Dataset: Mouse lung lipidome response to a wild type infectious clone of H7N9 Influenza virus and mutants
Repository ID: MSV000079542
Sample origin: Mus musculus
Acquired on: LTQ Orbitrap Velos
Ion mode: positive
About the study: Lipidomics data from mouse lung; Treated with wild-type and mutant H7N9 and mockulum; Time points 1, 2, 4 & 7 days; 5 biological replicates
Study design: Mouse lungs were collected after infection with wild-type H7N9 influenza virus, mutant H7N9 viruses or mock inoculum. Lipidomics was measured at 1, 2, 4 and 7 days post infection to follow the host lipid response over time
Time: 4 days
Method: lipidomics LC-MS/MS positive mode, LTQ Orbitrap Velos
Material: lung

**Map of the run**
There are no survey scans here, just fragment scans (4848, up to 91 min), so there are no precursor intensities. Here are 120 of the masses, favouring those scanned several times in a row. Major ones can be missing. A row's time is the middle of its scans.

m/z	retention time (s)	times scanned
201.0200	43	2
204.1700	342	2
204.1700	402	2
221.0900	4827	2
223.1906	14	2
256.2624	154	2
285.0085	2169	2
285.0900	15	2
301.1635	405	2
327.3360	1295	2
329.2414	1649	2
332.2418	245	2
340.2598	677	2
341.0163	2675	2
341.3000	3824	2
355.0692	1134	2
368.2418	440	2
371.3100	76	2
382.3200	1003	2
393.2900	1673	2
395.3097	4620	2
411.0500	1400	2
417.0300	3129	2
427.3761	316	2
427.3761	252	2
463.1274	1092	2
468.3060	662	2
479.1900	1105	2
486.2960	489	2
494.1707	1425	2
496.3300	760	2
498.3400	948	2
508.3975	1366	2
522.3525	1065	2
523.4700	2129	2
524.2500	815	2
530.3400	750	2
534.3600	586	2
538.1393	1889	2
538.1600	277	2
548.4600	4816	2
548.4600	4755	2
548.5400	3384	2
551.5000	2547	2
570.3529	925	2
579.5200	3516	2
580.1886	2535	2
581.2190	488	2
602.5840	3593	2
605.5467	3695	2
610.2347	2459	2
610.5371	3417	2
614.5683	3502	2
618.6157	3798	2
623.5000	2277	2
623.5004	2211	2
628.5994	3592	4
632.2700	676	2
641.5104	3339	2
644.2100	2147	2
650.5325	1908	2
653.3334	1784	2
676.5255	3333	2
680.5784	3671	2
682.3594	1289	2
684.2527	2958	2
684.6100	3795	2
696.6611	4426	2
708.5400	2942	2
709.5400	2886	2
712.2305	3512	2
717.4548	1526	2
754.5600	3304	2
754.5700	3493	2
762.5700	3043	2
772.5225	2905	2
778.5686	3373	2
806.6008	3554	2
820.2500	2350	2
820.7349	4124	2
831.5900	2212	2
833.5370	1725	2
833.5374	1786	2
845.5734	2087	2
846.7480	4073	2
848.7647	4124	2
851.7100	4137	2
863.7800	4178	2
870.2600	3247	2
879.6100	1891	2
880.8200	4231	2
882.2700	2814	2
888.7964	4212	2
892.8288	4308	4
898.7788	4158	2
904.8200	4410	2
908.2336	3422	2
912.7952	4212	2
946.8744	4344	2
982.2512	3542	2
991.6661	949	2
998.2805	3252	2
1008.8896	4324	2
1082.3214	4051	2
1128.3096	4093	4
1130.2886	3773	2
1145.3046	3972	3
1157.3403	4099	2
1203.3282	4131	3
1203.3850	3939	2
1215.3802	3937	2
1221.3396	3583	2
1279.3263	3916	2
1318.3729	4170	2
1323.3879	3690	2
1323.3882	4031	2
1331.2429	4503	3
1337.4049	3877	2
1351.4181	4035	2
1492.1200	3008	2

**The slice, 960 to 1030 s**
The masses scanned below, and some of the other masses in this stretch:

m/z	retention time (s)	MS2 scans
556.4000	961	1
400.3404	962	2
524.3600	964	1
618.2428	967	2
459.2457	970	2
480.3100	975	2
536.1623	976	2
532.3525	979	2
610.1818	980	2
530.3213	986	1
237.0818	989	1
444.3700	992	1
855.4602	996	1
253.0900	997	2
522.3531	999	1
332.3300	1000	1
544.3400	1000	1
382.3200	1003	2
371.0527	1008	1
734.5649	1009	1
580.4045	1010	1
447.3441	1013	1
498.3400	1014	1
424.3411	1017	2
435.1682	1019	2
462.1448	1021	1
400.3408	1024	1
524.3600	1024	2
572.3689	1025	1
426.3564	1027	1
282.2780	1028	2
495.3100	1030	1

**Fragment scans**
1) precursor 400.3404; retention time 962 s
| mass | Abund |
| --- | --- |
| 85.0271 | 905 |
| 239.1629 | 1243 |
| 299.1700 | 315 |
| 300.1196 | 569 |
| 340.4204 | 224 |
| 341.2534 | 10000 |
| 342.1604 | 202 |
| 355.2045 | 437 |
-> Best ion formula, uncertain: C23H46NO4+.

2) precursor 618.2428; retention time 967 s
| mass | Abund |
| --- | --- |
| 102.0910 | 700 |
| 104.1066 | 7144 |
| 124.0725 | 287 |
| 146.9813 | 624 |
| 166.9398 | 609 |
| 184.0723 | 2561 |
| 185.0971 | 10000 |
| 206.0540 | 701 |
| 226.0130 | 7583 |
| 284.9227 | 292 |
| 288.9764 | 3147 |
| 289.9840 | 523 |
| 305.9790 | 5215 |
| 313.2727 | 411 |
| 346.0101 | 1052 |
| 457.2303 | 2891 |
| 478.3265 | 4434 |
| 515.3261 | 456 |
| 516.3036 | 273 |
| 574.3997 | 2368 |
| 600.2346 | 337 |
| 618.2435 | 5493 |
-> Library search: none. Formula: undetermined. Low-mass fragments fit 104.1066 C5H14NO+, 102.0910 C5H12NO+. Commonly read as 104.1066 (choline), though other structures fit.

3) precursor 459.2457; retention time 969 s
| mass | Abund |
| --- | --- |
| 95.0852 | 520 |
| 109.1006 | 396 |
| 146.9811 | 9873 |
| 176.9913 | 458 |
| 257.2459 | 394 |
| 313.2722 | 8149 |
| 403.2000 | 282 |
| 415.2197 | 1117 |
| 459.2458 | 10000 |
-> [M+Na]+ of C21H41O7P; a weak lead is C=COP(=O)(O)OCC(O)COC(=O)CCCCCCCCCCCCCCC or something close to it. (p = 0.51). Likely class: Glycerophospholipids.
Peaks: 95.0852: C7H11+; 109.1006: C8H13+; 146.9811: C2H5NaO4P+; 176.9913: C3H7NaO5P+; 313.2722: C19H37O3+; 415.2197: C19H37NaO6P+ loss of C2H4O; 459.2458: precursor
Candidates for C21H41O7P [M+Na]+, with the chance of each: C=COP(=O)(O)OCC(O)COC(=O)CCCCCCCCCCCCCCC, p=25%; CCCCCCCCCCCCCCCC(=O)OCC(O)COP1(=O)OCCO1 (in silico), p=10%; other, p=65%

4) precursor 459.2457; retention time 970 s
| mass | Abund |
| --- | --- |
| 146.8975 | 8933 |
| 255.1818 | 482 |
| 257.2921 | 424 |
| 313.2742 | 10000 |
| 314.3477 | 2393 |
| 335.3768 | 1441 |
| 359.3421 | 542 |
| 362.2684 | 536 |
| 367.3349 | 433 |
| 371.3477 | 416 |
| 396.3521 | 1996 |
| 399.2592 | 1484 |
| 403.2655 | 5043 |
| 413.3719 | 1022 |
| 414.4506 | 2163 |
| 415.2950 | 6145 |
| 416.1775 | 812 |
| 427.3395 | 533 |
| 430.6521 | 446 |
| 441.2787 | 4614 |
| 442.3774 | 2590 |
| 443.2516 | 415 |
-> Best ion formula, uncertain: C21H41NaO7P+.

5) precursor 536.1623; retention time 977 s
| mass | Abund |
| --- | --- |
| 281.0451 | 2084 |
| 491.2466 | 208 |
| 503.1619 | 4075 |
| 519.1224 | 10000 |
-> Likely siloxane background ion. A better scan would help confirm this. (p = 0.93)

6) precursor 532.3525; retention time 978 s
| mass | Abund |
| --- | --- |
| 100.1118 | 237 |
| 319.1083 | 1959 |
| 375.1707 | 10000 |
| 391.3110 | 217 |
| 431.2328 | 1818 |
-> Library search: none. Tentative formulas, best first: C31H51NO4P+, score 0.30.

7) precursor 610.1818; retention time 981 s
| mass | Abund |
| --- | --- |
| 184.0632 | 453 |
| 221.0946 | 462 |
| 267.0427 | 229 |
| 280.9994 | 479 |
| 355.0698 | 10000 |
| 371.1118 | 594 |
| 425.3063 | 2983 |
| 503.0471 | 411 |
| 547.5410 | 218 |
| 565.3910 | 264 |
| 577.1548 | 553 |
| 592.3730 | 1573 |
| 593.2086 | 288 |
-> Likely siloxane background ion. A better scan would help confirm this. (p = 0.93)

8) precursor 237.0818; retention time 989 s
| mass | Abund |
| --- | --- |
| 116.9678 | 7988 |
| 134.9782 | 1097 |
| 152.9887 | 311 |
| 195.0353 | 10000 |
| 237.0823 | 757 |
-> Likely inorganic or metal-containing ion. (p = 0.93)

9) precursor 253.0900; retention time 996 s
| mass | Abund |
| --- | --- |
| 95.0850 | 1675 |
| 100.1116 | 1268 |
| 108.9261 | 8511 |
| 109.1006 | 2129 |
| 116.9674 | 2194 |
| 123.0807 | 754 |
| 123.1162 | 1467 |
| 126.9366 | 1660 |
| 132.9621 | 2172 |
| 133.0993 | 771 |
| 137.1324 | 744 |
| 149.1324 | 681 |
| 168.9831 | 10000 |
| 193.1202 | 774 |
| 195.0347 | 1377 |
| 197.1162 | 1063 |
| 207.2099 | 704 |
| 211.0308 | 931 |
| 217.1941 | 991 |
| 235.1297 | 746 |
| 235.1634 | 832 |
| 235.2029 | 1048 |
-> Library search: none. Formula: undetermined. Low-mass fragments fit 149.1324 C11H17+, 123.1162 C9H15+, 123.0807 C8H11O+, 109.1006 C8H13+, 95.0850 C7H11+.

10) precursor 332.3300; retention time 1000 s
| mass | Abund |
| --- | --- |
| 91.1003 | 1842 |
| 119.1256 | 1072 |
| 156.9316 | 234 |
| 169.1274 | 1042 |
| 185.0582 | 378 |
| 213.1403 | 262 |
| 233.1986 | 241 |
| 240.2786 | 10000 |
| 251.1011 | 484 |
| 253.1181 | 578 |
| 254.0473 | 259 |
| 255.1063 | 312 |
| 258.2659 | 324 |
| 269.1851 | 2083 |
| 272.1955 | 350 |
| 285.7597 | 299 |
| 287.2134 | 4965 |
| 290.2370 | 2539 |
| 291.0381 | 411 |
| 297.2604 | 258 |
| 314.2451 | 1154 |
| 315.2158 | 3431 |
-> Composition C23H42N+; not identified further. A better scan would help confirm this.

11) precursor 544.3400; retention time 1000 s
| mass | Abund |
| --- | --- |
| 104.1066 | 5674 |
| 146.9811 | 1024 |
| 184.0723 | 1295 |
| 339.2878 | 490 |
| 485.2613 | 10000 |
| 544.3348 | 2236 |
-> Best ion formula, uncertain: C28H51NO7P+. A better scan would help confirm this.

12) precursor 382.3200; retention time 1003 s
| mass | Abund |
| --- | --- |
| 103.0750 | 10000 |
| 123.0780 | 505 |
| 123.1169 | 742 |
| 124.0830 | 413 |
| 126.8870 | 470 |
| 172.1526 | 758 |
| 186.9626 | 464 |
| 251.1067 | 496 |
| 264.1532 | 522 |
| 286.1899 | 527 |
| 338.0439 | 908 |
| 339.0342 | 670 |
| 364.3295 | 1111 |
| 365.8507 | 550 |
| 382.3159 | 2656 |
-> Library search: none. Formula: undetermined. Low-mass fragments fit 123.1169 C9H15+, 103.0750 C5H11O2+.

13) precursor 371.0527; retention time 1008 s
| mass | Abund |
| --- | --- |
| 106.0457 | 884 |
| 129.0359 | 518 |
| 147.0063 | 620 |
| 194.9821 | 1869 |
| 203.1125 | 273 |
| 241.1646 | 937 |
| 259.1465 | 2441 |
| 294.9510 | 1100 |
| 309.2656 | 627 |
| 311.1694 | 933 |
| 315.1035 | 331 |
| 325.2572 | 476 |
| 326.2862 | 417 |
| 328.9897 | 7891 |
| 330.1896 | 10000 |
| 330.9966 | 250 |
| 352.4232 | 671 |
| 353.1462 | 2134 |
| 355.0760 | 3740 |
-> Likely metal adduct ion. A better scan would help confirm this. (p = 0.75)

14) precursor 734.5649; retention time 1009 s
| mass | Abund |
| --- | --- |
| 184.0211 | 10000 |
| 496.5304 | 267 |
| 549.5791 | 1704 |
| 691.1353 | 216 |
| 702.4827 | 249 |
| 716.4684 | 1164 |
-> Best ion formula, uncertain: C40H81NO8P+. A better scan would help confirm this.

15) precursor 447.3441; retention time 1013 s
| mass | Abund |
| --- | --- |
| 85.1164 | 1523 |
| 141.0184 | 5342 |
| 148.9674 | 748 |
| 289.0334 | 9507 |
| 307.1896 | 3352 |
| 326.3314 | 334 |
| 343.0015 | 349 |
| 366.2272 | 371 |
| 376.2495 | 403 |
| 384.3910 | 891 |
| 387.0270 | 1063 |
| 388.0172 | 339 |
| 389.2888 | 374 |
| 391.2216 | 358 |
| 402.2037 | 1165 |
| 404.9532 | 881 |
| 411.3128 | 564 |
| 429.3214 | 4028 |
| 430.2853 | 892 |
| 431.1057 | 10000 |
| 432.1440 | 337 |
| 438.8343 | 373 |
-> Best ion formula, uncertain: C28H47O4+. A better scan would help confirm this. Some main peaks are unassigned, so the spectrum may be mixed.

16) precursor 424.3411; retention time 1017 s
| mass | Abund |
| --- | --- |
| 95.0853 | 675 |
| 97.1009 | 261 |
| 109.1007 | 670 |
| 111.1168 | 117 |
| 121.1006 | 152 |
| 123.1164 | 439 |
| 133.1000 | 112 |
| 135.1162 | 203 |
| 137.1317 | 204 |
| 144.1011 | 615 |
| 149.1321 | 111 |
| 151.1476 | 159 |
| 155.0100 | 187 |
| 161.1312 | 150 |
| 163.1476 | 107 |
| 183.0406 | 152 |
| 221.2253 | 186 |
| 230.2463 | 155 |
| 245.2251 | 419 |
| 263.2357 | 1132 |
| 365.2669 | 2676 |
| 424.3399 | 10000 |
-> Best ion formula, uncertain: C25H46NO4+. (p = 0.69). Likely class: Fatty Acyls.
Peaks: 95.0853: C7H11+; 97.1009: C7H13+; 109.1007: C8H13+; 111.1168: C8H15+; 121.1006: C9H13+; 123.1164: C9H15+; 133.1000: C10H13+; 135.1162: C10H15+; 137.1317: C10H17+; 144.1011: C7H14NO2+; 149.1321: C11H17+; 151.1476: C11H19+; 161.1312: C12H17+; 163.1476: C12H19+; 221.2253: C16H29+; 230.2463: C14H32NO+; 245.2251: C18H29+; 263.2357: C18H31O+; 365.2669: C22H37O4+ loss of C3H9N; 424.3399: precursor

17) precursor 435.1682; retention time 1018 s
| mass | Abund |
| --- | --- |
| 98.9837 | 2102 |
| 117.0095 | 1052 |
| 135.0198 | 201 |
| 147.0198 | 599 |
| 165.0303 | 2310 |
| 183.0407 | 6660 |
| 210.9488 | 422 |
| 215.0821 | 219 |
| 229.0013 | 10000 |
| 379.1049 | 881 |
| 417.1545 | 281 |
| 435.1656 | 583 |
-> Likely formula C19H32O7P2 ([M+H]+, ion C19H33O7P2+). (p = 0.81).
Peaks: 98.9837: H4O4P+; 147.0198: C5H8O3P+; 165.0303: C5H10O4P+; 229.0013: C5H11O6P2+; 379.1049: C15H25O7P2+ loss of C4H8; 435.1656: precursor
Candidates for C19H32O7P2 [M+H]+, with the chance of each: CC(C)(C)c1ccc(OP2OCC(CO)(COP(O)O)CO2)c(C(C)(C)C)c1 (in silico), p=18%; other, p=82%

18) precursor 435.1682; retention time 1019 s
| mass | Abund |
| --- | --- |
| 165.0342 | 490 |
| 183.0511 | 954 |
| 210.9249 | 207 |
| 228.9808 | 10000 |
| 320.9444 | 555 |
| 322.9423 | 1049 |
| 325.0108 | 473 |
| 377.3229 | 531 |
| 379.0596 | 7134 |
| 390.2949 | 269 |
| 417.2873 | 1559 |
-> Likely formula C19H32O7P2 ([M+H]+, ion C19H33O7P2+). A better scan would help confirm this. (p = 0.76).
Peaks: 228.9808: C8H7O4P2+
Candidates for C19H32O7P2 [M+H]+, with the chance of each: CC(C)(C)c1ccc(OP2OCC(CO)(COP(O)O)CO2)c(C(C)(C)C)c1 (in silico), p=13%; other, p=87%

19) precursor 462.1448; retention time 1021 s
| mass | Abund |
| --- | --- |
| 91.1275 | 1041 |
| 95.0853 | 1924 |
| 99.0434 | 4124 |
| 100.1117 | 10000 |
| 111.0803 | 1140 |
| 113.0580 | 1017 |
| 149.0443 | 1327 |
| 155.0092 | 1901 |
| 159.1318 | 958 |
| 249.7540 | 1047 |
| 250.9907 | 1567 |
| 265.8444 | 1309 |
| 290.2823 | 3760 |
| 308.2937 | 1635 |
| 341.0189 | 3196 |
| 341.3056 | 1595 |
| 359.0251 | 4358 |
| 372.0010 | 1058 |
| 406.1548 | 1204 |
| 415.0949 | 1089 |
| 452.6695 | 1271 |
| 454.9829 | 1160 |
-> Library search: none. Formula: undetermined. Low-mass fragments fit 111.0803 C7H11O+, 100.1117 C6H14N+, 95.0853 C7H11+.

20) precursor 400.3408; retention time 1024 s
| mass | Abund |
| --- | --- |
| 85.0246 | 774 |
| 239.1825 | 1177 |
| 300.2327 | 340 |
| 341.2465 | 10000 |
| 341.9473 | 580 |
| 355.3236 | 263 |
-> Best ion formula, uncertain: C23H46NO4+. Some main peaks are unassigned, so the spectrum may be mixed.

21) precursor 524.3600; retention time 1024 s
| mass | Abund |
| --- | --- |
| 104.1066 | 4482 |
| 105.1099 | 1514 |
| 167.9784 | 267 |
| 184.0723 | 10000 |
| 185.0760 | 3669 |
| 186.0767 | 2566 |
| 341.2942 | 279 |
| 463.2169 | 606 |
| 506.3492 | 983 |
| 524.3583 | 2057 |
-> Best ion formula, uncertain: C26H53NO7P+. What was isolated is the M+2 isotope of that ion. (p = 0.67)

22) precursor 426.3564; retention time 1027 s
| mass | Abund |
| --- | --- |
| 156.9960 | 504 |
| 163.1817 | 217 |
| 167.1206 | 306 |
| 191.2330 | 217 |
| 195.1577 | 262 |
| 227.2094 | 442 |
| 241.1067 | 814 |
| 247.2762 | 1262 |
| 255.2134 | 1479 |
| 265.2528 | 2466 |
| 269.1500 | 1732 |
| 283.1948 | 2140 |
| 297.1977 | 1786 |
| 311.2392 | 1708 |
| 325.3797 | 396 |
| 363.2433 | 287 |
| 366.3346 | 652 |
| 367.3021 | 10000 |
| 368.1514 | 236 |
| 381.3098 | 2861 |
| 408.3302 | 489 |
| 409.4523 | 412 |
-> Best ion formula, uncertain: C25H48NO4+. Some main peaks are unassigned, so the spectrum may be mixed.

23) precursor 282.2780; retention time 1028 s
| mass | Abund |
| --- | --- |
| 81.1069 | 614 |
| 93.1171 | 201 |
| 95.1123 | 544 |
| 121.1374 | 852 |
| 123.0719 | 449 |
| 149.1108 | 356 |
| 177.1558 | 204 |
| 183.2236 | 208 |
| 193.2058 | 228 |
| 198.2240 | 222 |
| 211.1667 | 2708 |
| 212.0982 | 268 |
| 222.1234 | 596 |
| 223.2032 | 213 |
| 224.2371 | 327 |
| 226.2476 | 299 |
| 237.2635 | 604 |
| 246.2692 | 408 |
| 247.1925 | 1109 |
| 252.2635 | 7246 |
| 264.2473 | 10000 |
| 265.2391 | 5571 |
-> Best ion formula, uncertain: C18H36NO+.

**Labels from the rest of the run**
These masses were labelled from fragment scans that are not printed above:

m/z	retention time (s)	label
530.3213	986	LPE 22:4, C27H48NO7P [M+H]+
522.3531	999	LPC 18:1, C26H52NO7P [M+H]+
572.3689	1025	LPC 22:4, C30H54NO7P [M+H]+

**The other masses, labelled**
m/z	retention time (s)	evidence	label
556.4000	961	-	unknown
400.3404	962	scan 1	tentatively C23H46NO4+
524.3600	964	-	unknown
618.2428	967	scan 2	unknown
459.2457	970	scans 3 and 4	tentatively C=COP(=O)(O)OCC(O)COC(=O)CCCCCCCCCCCCCCC or an isomer, C21H41O7P [M+Na]+
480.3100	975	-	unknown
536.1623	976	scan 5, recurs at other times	probably a siloxane background ion (perhaps background, or a peak's tail)
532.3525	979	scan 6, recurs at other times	unknown (perhaps background, or a peak's tail)
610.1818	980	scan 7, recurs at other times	probably a siloxane background ion (perhaps background, or a peak's tail)
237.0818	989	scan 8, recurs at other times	probably an inorganic or metal-containing ion (perhaps background, or a peak's tail)
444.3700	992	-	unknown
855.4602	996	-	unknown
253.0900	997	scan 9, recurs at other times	unknown (perhaps background, or a peak's tail)
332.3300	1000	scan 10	probably C23H42N+
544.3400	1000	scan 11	tentatively C28H51NO7P+
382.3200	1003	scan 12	unknown
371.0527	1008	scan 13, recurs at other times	probably a metal adduct ion (perhaps background, or a peak's tail)
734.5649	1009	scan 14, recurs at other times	tentatively C40H81NO8P+ (perhaps background, or a peak's tail)
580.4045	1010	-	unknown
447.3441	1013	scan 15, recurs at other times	tentatively C28H47O4+ (the spectrum may be mixed) (perhaps background, or a peak's tail)
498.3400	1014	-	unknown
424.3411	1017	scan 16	tentatively C25H46NO4+
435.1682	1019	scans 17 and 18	probably C19H32O7P2 [M+H]+
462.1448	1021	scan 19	unknown
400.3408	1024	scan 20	tentatively C23H46NO4+ (the spectrum may be mixed)
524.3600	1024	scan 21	perhaps an isotope peak of C26H53NO7P+
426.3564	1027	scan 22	tentatively C25H48NO4+ (the spectrum may be mixed)
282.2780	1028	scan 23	tentatively C18H36NO+
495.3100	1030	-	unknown